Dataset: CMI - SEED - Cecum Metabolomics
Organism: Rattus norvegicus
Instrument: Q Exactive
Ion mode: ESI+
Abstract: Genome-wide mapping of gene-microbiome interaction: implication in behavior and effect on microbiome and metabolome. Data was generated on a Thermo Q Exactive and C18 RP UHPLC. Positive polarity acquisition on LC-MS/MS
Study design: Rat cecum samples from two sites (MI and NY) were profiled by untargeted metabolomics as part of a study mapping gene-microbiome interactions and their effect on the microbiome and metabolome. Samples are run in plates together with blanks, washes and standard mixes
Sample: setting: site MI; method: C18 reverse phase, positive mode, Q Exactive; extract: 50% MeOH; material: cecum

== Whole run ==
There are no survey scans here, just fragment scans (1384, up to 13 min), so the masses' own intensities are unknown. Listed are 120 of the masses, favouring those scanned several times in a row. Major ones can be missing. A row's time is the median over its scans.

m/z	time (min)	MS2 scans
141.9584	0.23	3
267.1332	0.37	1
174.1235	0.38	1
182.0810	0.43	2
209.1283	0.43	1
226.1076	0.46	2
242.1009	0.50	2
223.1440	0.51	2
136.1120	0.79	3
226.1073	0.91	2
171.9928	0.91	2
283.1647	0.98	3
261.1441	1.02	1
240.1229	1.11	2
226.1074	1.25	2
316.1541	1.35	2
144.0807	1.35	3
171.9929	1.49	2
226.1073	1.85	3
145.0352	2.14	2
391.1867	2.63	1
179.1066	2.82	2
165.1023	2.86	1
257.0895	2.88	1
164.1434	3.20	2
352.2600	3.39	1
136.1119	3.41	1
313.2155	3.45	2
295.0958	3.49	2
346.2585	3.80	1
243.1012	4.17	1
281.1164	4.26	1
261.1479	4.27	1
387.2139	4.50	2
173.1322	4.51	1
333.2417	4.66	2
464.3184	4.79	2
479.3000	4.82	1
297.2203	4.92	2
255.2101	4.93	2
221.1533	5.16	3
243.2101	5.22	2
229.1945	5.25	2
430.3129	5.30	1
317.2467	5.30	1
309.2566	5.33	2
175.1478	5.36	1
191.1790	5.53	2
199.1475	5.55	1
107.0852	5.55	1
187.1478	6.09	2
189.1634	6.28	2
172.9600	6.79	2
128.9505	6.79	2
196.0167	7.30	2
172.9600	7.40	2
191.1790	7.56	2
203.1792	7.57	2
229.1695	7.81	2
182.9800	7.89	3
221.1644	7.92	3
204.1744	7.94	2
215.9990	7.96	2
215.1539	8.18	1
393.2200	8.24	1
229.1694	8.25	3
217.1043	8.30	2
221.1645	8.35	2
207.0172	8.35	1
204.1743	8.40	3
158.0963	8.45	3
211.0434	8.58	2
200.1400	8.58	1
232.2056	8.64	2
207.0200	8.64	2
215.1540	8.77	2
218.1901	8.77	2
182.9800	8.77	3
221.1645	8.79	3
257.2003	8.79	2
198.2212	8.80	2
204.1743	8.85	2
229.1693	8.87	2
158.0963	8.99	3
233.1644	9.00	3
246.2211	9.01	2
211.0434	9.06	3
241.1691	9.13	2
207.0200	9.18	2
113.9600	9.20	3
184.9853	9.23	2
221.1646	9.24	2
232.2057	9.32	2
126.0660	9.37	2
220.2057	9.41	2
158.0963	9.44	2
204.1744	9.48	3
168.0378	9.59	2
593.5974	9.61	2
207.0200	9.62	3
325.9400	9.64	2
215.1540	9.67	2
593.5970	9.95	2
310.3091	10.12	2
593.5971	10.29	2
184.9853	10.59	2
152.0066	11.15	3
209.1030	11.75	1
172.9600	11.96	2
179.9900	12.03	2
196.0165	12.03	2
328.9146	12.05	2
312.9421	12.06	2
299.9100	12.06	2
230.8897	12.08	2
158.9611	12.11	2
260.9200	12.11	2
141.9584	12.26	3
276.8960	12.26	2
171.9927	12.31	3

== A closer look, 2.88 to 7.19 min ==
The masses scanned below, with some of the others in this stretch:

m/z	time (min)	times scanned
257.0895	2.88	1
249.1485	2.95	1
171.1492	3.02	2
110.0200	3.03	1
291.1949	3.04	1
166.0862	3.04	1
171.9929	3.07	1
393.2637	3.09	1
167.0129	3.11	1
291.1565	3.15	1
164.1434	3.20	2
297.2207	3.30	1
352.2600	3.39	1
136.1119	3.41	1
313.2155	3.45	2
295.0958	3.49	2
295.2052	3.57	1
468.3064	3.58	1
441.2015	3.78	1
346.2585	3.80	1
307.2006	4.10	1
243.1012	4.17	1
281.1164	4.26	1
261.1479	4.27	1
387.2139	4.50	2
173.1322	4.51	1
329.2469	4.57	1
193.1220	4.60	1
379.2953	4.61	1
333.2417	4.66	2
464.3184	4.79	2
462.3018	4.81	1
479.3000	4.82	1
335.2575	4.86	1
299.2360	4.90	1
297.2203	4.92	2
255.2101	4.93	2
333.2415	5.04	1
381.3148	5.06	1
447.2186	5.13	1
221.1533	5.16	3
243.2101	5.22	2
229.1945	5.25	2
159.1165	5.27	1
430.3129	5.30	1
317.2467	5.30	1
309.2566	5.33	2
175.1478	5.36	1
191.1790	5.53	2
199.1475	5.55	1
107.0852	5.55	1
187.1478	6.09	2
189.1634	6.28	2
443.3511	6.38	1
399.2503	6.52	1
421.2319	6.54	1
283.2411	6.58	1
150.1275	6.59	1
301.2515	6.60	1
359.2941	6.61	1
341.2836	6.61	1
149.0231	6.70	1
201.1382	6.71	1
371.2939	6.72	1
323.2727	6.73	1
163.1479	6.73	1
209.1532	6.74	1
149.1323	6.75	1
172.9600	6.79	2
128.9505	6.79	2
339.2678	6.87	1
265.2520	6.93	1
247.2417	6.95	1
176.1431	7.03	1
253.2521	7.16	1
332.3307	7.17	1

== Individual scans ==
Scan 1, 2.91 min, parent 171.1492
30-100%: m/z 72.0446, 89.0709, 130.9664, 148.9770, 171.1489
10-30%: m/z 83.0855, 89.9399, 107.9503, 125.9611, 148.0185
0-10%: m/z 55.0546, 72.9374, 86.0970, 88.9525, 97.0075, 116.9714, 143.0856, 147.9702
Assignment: Best ion formula, uncertain: C9H19N2O+. Much of the strong signal is not assigned to this ion.

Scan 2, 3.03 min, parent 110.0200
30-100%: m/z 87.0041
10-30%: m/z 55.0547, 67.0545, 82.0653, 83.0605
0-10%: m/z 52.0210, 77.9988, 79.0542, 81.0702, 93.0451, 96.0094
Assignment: Likely inorganic or metal-containing ion. A better scan would help confirm this. Estimated probability 0.90.

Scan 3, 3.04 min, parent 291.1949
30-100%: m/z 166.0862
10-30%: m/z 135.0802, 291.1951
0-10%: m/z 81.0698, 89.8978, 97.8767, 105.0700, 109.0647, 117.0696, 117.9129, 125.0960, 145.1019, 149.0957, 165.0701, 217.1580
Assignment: Best ion formula, uncertain: C18H27O3+. Much of the strong signal is not assigned to this ion.

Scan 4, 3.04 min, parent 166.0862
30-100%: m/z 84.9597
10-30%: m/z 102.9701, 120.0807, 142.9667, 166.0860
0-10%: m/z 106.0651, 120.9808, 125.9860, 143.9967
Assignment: Ion formula C9H12NO2+; adduct and structure open. Much of the strong signal is not assigned to this ion.

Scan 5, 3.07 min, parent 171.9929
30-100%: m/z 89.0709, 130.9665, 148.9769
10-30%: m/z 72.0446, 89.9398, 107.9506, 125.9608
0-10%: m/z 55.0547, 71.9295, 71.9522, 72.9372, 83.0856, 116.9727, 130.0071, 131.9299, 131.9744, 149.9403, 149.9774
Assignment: Likely inorganic or metal-containing ion. Estimated probability 0.80.

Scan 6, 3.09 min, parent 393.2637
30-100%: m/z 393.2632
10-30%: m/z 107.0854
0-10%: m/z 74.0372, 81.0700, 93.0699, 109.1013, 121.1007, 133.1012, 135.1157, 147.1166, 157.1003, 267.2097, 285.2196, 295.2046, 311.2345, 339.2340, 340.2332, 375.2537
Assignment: Ion formula C23H37O5+; adduct and structure open. A better scan would help confirm this. Estimated probability 0.90.
Peaks:
  393.2632 = precursor
  375.2537 = C23H35O4+
  295.2046 = C21H27O+
  267.2097 = C20H27+
  157.1003 = C12H13+
  147.1166 = C11H15+
  135.1157 = C10H15+
  133.1012 = C10H13+
  121.1007 = C9H13+
  109.1013 = C8H13+
  107.0854 = C8H11+
  93.0699 = C7H9+
  81.0700 = C6H9+

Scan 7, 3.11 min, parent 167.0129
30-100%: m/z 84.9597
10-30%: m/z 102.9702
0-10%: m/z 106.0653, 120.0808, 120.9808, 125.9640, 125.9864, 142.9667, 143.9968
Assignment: Likely inorganic or metal-containing ion. Estimated probability 0.80.

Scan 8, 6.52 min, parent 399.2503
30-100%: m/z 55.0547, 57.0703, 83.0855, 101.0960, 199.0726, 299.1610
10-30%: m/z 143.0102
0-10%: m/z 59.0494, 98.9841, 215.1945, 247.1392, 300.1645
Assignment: Best structure, with high confidence: Tri(butoxyethyl)phosphate, CCCCOCCOP(=O)(OCCOCCCC)OCCOCCCC (C18H39O7P, [M+H]+). Estimated probability 0.97.
Peaks:
  299.1610 = C12H28O6P+
  199.0726 = C6H16O5P+
  143.0102 = C2H8O5P+
  101.0960 = C6H13O+
  98.9841 = H4O4P+
  83.0855 = C6H11+
  59.0494 = C3H7O+
  57.0703 = C4H9+
  55.0547 = C4H7+
Possible structures for C18H39O7P [M+H]+ (probability):
  Tri(butoxyethyl)phosphate, CCCCOCCOP(=O)(OCCOCCCC)OCCOCCCC: 0.97
  none of these: 0.03

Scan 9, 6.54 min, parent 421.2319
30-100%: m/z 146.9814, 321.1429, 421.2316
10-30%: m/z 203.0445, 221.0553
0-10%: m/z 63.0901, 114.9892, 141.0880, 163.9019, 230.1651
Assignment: Elutes with scan 8, and together they fit one molecule, C18H39O7P, as [M+H]+ there and [M+Na]+ here. That would make the ion C18H39NaO7P+.
Peaks:
  421.2316 = precursor
  321.1429 = C12H27NaO6P+
  221.0553 = C6H15NaO5P+
  203.0445 = C6H13NaO4P+
  146.9814 = C2H5NaO4P+
  141.0880 = C6H14NaO2+
Possible structures for C18H39O7P [M+Na]+ (probability):
  Tri(butoxyethyl)phosphate, CCCCOCCOP(=O)(OCCOCCCC)OCCOCCCC: 0.17
  none of these: 0.83

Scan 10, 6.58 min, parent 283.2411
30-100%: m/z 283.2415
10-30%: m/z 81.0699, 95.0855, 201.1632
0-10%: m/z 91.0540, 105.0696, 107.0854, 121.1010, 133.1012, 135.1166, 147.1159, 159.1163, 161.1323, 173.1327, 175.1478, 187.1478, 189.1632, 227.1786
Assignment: Ion formula C21H31+; adduct and structure open. Estimated probability 0.95.
Peaks:
  283.2415 = precursor
  227.1786 = C17H23+
  201.1632 = C15H21+
  189.1632 = C14H21+
  187.1478 = C14H19+
  175.1478 = C13H19+
  173.1327 = C13H17+
  161.1323 = C12H17+
  159.1163 = C12H15+
  147.1159 = C11H15+
  135.1166 = C10H15+
  133.1012 = C10H13+
  121.1010 = C9H13+
  107.0854 = C8H11+
  105.0696 = C8H9+
  95.0855 = C7H11+
  91.0540 = C7H7+
  81.0699 = C6H9+
Possible structures for C21H34O2 [M+H-2H2O]+ (probability):
  C=CC1CCC2C3C(O)CC4CC(O)CCC4(C)C3CCC12C: 0.16
  C=CC1CCC2C3CCC4CC(O)CCC4(C)C3CC(O)C12C: 0.09
  none of these: 0.75

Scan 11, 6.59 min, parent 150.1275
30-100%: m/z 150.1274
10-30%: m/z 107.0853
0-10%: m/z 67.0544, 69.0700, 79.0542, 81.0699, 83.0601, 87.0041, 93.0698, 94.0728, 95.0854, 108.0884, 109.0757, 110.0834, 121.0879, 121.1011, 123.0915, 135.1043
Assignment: Ion formula C10H16N+; adduct and structure open. Estimated probability 1.00.
Peaks:
  150.1274 = precursor
  135.1043 = C9H13N+•
  121.1011 = C9H13+
  121.0879 = C8H11N+•
  107.0853 = C8H11+
  95.0854 = C7H11+
  93.0698 = C7H9+
  81.0699 = C6H9+
  79.0542 = C6H7+
  69.0700 = C5H9+
  67.0544 = C5H7+

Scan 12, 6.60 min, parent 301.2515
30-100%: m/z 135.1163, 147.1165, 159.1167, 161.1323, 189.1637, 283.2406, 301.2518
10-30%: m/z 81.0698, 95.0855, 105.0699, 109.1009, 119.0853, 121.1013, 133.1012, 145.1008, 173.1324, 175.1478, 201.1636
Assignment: Ion formula C21H33O+; adduct and structure open. Estimated probability 1.00. Class: Steroids and steroid derivatives.
Peaks:
  301.2518 = precursor
  283.2406 = C21H31+
  201.1636 = C15H21+
  189.1637 = C14H21+
  175.1478 = C13H19+
  173.1324 = C13H17+
  161.1323 = C12H17+
  159.1167 = C12H15+
  147.1165 = C11H15+
  145.1008 = C11H13+
  135.1163 = C10H15+
  133.1012 = C10H13+
  121.1013 = C9H13+
  119.0853 = C9H11+
  109.1009 = C8H13+
  105.0699 = C8H9+
  95.0855 = C7H11+
  81.0698 = C6H9+

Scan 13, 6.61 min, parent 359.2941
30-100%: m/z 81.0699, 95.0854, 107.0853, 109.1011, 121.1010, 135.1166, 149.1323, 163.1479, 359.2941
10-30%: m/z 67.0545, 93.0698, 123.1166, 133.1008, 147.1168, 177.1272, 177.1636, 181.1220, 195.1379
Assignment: Putatively Lithocholic acid (C24H40O3, [M+H-H2O]+): CC(CCC(=O)O)C1CCC2C3CCC4CC(O)CCC4(C)C3CCC12C. Class: Steroids and steroid derivatives.
Peaks:
  359.2941 = precursor
  195.1379 = C12H19O2+
  181.1220 = C11H17O2+
  177.1636 = C13H21+
  177.1272 = C12H17O+
  163.1479 = C12H19+
  149.1323 = C11H17+
  147.1168 = C11H15+
  135.1166 = C10H15+
  133.1008 = C10H13+
  123.1166 = C9H15+
  121.1010 = C9H13+
  109.1011 = C8H13+
  107.0853 = C8H11+
  95.0854 = C7H11+
  93.0698 = C7H9+
  81.0699 = C6H9+
  67.0545 = C5H7+

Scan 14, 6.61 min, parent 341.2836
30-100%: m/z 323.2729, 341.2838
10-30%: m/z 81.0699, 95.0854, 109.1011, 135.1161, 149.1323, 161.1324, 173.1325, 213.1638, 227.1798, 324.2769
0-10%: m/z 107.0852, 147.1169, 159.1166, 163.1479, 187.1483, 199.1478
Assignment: Comes out with scan 13, and the two masses fit one molecule, C24H40O3, as [M+H-H2O]+ there and [M+H-2H2O]+ here. That would make the ion C24H37O+.
Peaks:
  341.2838 = precursor
  323.2729 = C24H35+
  227.1798 = C17H23+
  213.1638 = C16H21+
  199.1478 = C15H19+
  187.1483 = C14H19+
  173.1325 = C13H17+
  163.1479 = C12H19+
  161.1324 = C12H17+
  159.1166 = C12H15+
  149.1323 = C11H17+
  147.1169 = C11H15+
  135.1161 = C10H15+
  109.1011 = C8H13+
  107.0852 = C8H11+
  95.0854 = C7H11+
  81.0699 = C6H9+
Possible structures (probability):
  CC(CCC=O)C1CCC2C3CCC4CC(O)CCC4(C)C3=CCC12C as [M+H-H2O]+: 0.04
  CC(=O)CCCC1CCC2C3CC=C4CC(O)CCC4(C)C3CCC12C as [M+H-H2O]+: 0.03
  Lithocholic acid, CC(CCC(=O)O)C1CCC2C3CCC4CC(O)CCC4(C)C3CCC12C as [M+H-2H2O]+: 0.03
  none of these: 0.90

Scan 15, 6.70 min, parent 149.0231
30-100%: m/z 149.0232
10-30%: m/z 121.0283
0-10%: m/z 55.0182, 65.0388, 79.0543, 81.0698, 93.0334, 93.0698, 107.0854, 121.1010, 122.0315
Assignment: Ion formula C8H5O3+; adduct and structure open. Estimated probability 1.00.
Peaks:
  149.0232 = precursor
  121.0283 = C7H5O2+
  93.0334 = C6H5O+
  65.0388 = C5H5+

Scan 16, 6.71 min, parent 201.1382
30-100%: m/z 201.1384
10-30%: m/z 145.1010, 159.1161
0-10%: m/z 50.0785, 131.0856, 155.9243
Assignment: Likely formula C13H16N2 ([M+H]+, ion C13H17N2+). Estimated probability 0.94.
Peaks:
  201.1384 = precursor
  159.1161 = C12H15+
  145.1010 = C11H13+
  131.0856 = C10H11+
Possible structures for C13H16N2 [M+H]+ (probability):
  tetrahydrozoline, c1ccc2c(c1)CCCC2C1=NCCN1: 0.34
  Cc1c(C)c(C)c2c(c1C)CN=C=NC2: 0.05
  4-benzyl-4-isocyanopiperidine, [C-]#[N+]C1(Cc2ccccc2)CCNCC1: 0.04
  none of these: 0.57

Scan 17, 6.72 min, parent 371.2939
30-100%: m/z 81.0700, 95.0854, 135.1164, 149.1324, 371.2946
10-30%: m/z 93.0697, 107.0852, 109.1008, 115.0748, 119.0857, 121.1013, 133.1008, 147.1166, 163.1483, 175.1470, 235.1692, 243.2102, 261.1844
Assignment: Ion formula C25H39O2+; adduct and structure open. Estimated probability 1.00. Class: Steroids and steroid derivatives.
Peaks:
  371.2946 = precursor
  261.1844 = C17H25O2+
  243.2102 = C18H27+
  235.1692 = C15H23O2+
  175.1470 = C13H19+
  163.1483 = C12H19+
  149.1324 = C11H17+
  147.1166 = C11H15+
  135.1164 = C10H15+
  133.1008 = C10H13+
  121.1013 = C9H13+
  119.0857 = C9H11+
  115.0748 = C6H11O2+
  109.1008 = C8H13+
  107.0852 = C8H11+
  95.0854 = C7H11+
  93.0697 = C7H9+
  81.0700 = C6H9+

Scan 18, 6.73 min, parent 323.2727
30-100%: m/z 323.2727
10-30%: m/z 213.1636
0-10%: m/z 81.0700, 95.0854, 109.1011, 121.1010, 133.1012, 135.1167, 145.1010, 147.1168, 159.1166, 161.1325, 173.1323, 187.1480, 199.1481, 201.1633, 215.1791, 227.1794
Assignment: Ion formula C24H35+; adduct and structure open. Estimated probability 0.94.
Peaks:
  323.2727 = precursor
  227.1794 = C17H23+
  215.1791 = C16H23+
  213.1636 = C16H21+
  201.1633 = C15H21+
  199.1481 = C15H19+
  187.1480 = C14H19+
  173.1323 = C13H17+
  161.1325 = C12H17+
  159.1166 = C12H15+
  147.1168 = C11H15+
  145.1010 = C11H13+
  135.1167 = C10H15+
  133.1012 = C10H13+
  121.1010 = C9H13+
  109.1011 = C8H13+
  95.0854 = C7H11+
  81.0700 = C6H9+

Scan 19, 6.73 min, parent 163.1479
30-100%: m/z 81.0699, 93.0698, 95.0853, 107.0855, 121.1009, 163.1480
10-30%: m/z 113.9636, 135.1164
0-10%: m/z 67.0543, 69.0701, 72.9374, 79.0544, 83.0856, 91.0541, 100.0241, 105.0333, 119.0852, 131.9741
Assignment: Ion formula C12H19+; adduct and structure open. Estimated probability 0.99.
Peaks:
  163.1480 = precursor
  135.1164 = C10H15+
  121.1009 = C9H13+
  119.0852 = C9H11+
  107.0855 = C8H11+
  95.0853 = C7H11+
  93.0698 = C7H9+
  91.0541 = C7H7+
  83.0856 = C6H11+
  81.0699 = C6H9+
  79.0544 = C6H7+
  69.0701 = C5H9+
  67.0543 = C5H7+

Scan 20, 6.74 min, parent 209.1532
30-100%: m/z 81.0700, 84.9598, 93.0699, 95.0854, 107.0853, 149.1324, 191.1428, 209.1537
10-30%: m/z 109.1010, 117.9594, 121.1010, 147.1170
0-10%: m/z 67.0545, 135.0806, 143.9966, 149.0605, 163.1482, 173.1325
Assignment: Ion formula C13H21O2+; adduct and structure open. Estimated probability 1.00.
Peaks:
  209.1537 = precursor
  191.1428 = C13H19O+
  173.1325 = C13H17+
  163.1482 = C12H19+
  149.1324 = C11H17+
  147.1170 = C11H15+
  135.0806 = C9H11O+
  121.1010 = C9H13+
  109.1010 = C8H13+
  107.0853 = C8H11+
  95.0854 = C7H11+
  93.0699 = C7H9+
  81.0700 = C6H9+
  67.0545 = C5H7+

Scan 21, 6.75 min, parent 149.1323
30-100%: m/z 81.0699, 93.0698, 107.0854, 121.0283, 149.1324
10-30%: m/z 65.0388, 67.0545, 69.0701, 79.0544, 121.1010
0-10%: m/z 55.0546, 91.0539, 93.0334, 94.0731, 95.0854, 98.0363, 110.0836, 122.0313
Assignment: Ion formula C11H17+; adduct and structure open. Estimated probability 1.00.
Peaks:
  149.1324 = precursor
  121.1010 = C9H13+
  107.0854 = C8H11+
  95.0854 = C7H11+
  93.0698 = C7H9+
  91.0539 = C7H7+
  81.0699 = C6H9+
  79.0544 = C6H7+
  69.0701 = C5H9+
  67.0545 = C5H7+
  65.0388 = C5H5+

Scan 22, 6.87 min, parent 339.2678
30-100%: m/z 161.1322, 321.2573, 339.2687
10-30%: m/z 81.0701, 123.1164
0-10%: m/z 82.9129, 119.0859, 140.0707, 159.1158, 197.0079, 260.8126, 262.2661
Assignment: Ion formula C24H35O+; adduct and structure open. Estimated probability 0.94.
Peaks:
  339.2687 = precursor
  321.2573 = C24H33+
  161.1322 = C12H17+
  159.1158 = C12H15+
  123.1164 = C9H15+
  119.0859 = C9H11+
  81.0701 = C6H9+

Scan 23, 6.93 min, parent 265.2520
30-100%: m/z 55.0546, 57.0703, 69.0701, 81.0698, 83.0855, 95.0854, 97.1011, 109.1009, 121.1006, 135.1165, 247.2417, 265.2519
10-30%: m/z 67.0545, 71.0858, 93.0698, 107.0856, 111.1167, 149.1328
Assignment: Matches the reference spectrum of FA 18:1: C18H34O2, ion [M+H-H2O]+. The chain is known only by its carbons and double bonds. Belongs to fatty acid.
Peaks:
  265.2519 = precursor
  247.2417 = C18H31+
  149.1328 = C11H17+
  135.1165 = C10H15+
  121.1006 = C9H13+
  111.1167 = C8H15+
  109.1009 = C8H13+
  107.0856 = C8H11+
  97.1011 = C7H13+
  95.0854 = C7H11+
  93.0698 = C7H9+
  83.0855 = C6H11+
  81.0698 = C6H9+
  71.0858 = C5H11+
  69.0701 = C5H9+
  67.0545 = C5H7+
  57.0703 = C4H9+
  55.0546 = C4H7+

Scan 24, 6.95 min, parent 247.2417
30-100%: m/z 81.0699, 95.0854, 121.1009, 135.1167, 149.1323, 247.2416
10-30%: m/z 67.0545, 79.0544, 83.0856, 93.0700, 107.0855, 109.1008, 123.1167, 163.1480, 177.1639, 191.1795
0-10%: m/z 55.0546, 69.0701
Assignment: Elutes with scan 23, and the two masses fit one molecule, C18H34O2, as [M+H-H2O]+ there and [M+H-2H2O]+ here. That would make the ion C18H31+.
Peaks:
  247.2416 = precursor
  191.1795 = C14H23+
  177.1639 = C13H21+
  163.1480 = C12H19+
  149.1323 = C11H17+
  135.1167 = C10H15+
  123.1167 = C9H15+
  121.1009 = C9H13+
  109.1008 = C8H13+
  107.0855 = C8H11+
  95.0854 = C7H11+
  93.0700 = C7H9+
  83.0856 = C6H11+
  81.0699 = C6H9+
  79.0544 = C6H7+
  69.0701 = C5H9+
  67.0545 = C5H7+
  55.0546 = C4H7+

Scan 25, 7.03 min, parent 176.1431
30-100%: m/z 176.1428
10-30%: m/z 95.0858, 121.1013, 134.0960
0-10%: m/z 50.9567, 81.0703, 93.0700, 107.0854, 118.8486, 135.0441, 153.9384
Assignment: Ion formula C12H18N+; adduct and structure open. Estimated probability 0.99.
Peaks:
  176.1428 = precursor
  134.0960 = C9H12N+
  121.1013 = C9H13+
  107.0854 = C8H11+
  95.0858 = C7H11+
  93.0700 = C7H9+
  81.0703 = C6H9+

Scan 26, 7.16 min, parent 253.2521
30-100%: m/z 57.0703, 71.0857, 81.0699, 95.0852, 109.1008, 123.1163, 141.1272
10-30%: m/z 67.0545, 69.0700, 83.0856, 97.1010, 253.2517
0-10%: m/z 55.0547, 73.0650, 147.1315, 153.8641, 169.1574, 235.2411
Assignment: Ion formula C17H33O+; adduct and structure open. Estimated probability 1.00. Class: Fatty Acyls.
Peaks:
  253.2517 = precursor
  235.2411 = C17H31+
  141.1272 = C9H17O+
  123.1163 = C9H15+
  109.1008 = C8H13+
  97.1010 = C7H13+
  95.0852 = C7H11+
  83.0856 = C6H11+
  81.0699 = C6H9+
  73.0650 = C4H9O+
  71.0857 = C5H11+
  69.0700 = C5H9+
  67.0545 = C5H7+
  57.0703 = C4H9+
  55.0547 = C4H7+

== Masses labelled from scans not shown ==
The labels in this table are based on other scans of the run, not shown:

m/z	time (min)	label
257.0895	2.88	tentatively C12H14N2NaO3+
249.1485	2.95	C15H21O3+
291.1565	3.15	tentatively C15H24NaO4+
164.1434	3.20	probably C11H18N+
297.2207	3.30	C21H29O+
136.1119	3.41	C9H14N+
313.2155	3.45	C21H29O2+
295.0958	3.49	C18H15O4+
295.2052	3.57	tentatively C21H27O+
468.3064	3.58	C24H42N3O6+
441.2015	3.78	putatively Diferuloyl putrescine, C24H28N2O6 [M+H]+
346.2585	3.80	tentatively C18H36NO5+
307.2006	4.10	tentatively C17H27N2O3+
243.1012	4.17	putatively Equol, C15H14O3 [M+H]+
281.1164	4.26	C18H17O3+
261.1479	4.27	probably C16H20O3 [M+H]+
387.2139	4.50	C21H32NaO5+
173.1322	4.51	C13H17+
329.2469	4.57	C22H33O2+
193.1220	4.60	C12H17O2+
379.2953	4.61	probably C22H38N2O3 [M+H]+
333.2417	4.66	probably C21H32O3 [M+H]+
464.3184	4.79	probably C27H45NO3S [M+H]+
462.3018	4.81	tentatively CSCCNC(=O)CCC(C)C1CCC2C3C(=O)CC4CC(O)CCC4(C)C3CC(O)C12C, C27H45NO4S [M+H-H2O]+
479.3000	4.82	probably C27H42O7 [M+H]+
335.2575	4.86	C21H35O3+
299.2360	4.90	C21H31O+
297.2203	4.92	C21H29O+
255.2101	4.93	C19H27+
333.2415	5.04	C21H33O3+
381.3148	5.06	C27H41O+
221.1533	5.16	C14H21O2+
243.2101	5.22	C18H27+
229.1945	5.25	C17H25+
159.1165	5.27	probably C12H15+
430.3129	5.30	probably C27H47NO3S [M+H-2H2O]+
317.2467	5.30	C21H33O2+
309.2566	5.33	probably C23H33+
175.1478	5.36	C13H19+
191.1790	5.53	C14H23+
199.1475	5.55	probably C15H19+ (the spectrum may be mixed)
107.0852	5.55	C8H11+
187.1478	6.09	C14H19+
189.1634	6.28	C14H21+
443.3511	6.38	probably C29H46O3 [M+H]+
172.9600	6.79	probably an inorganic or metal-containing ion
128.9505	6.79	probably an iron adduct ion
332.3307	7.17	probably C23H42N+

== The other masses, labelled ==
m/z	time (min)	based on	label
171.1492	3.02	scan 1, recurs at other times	tentatively C9H19N2O+ (the spectrum may be mixed) (perhaps background, or a peak's tail)
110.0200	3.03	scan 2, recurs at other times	probably an inorganic or metal-containing ion (perhaps background, or a peak's tail)
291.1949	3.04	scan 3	tentatively C18H27O3+ (the spectrum may be mixed)
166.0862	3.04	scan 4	probably C9H12NO2+ (the spectrum may be mixed)
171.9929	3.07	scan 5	probably an inorganic or metal-containing ion
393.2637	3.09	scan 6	probably C23H37O5+
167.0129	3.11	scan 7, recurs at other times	probably an inorganic or metal-containing ion (perhaps background, or a peak's tail)
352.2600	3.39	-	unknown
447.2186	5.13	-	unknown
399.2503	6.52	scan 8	Tri(butoxyethyl)phosphate, C18H39O7P [M+H]+, usually a lab contaminant
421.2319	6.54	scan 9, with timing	probably [M+Na]+ of the molecule that gives 399.2503 (Tri(butoxyethyl)phosphate), usually a lab contaminant
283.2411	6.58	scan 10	C21H31+
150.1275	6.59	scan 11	C10H16N+
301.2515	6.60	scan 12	C21H33O+
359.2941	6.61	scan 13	putatively Lithocholic acid, C24H40O3 [M+H-H2O]+
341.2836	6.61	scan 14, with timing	probably [M+H-2H2O]+ of the molecule that gives 359.2941 (putatively Lithocholic acid)
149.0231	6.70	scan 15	C8H5O3+
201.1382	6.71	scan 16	probably C13H16N2 [M+H]+
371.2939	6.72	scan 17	C25H39O2+
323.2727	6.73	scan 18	C24H35+
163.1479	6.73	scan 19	C12H19+
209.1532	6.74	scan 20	C13H21O2+
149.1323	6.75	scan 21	C11H17+
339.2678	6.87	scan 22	C24H35O+
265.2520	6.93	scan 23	putatively FA 18:1, C18H34O2 [M+H-H2O]+
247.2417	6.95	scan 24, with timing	probably [M+H-2H2O]+ of the molecule that gives 265.2520 (putatively FA 18:1)
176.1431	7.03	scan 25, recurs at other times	C12H18N+ (perhaps background, or a peak's tail)
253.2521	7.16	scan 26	C17H33O+

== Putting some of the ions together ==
- At 6.52 min, 2 masses probably come from one molecule, Tri(butoxyethyl)phosphate (C18H39O7P), usually a lab contaminant: 399.2503 [M+H]+ and 421.2319 [M+Na]+.
- At 6.61 min, 2 masses probably come from one molecule, putatively Lithocholic acid (C24H40O3): 359.2941 [M+H-H2O]+ and 341.2836 [M+H-2H2O]+.
- At 6.93 min, 2 masses probably come from one molecule, putatively FA 18:1 (C18H34O2): 265.2520 [M+H-H2O]+ and 247.2417 [M+H-2H2O]+.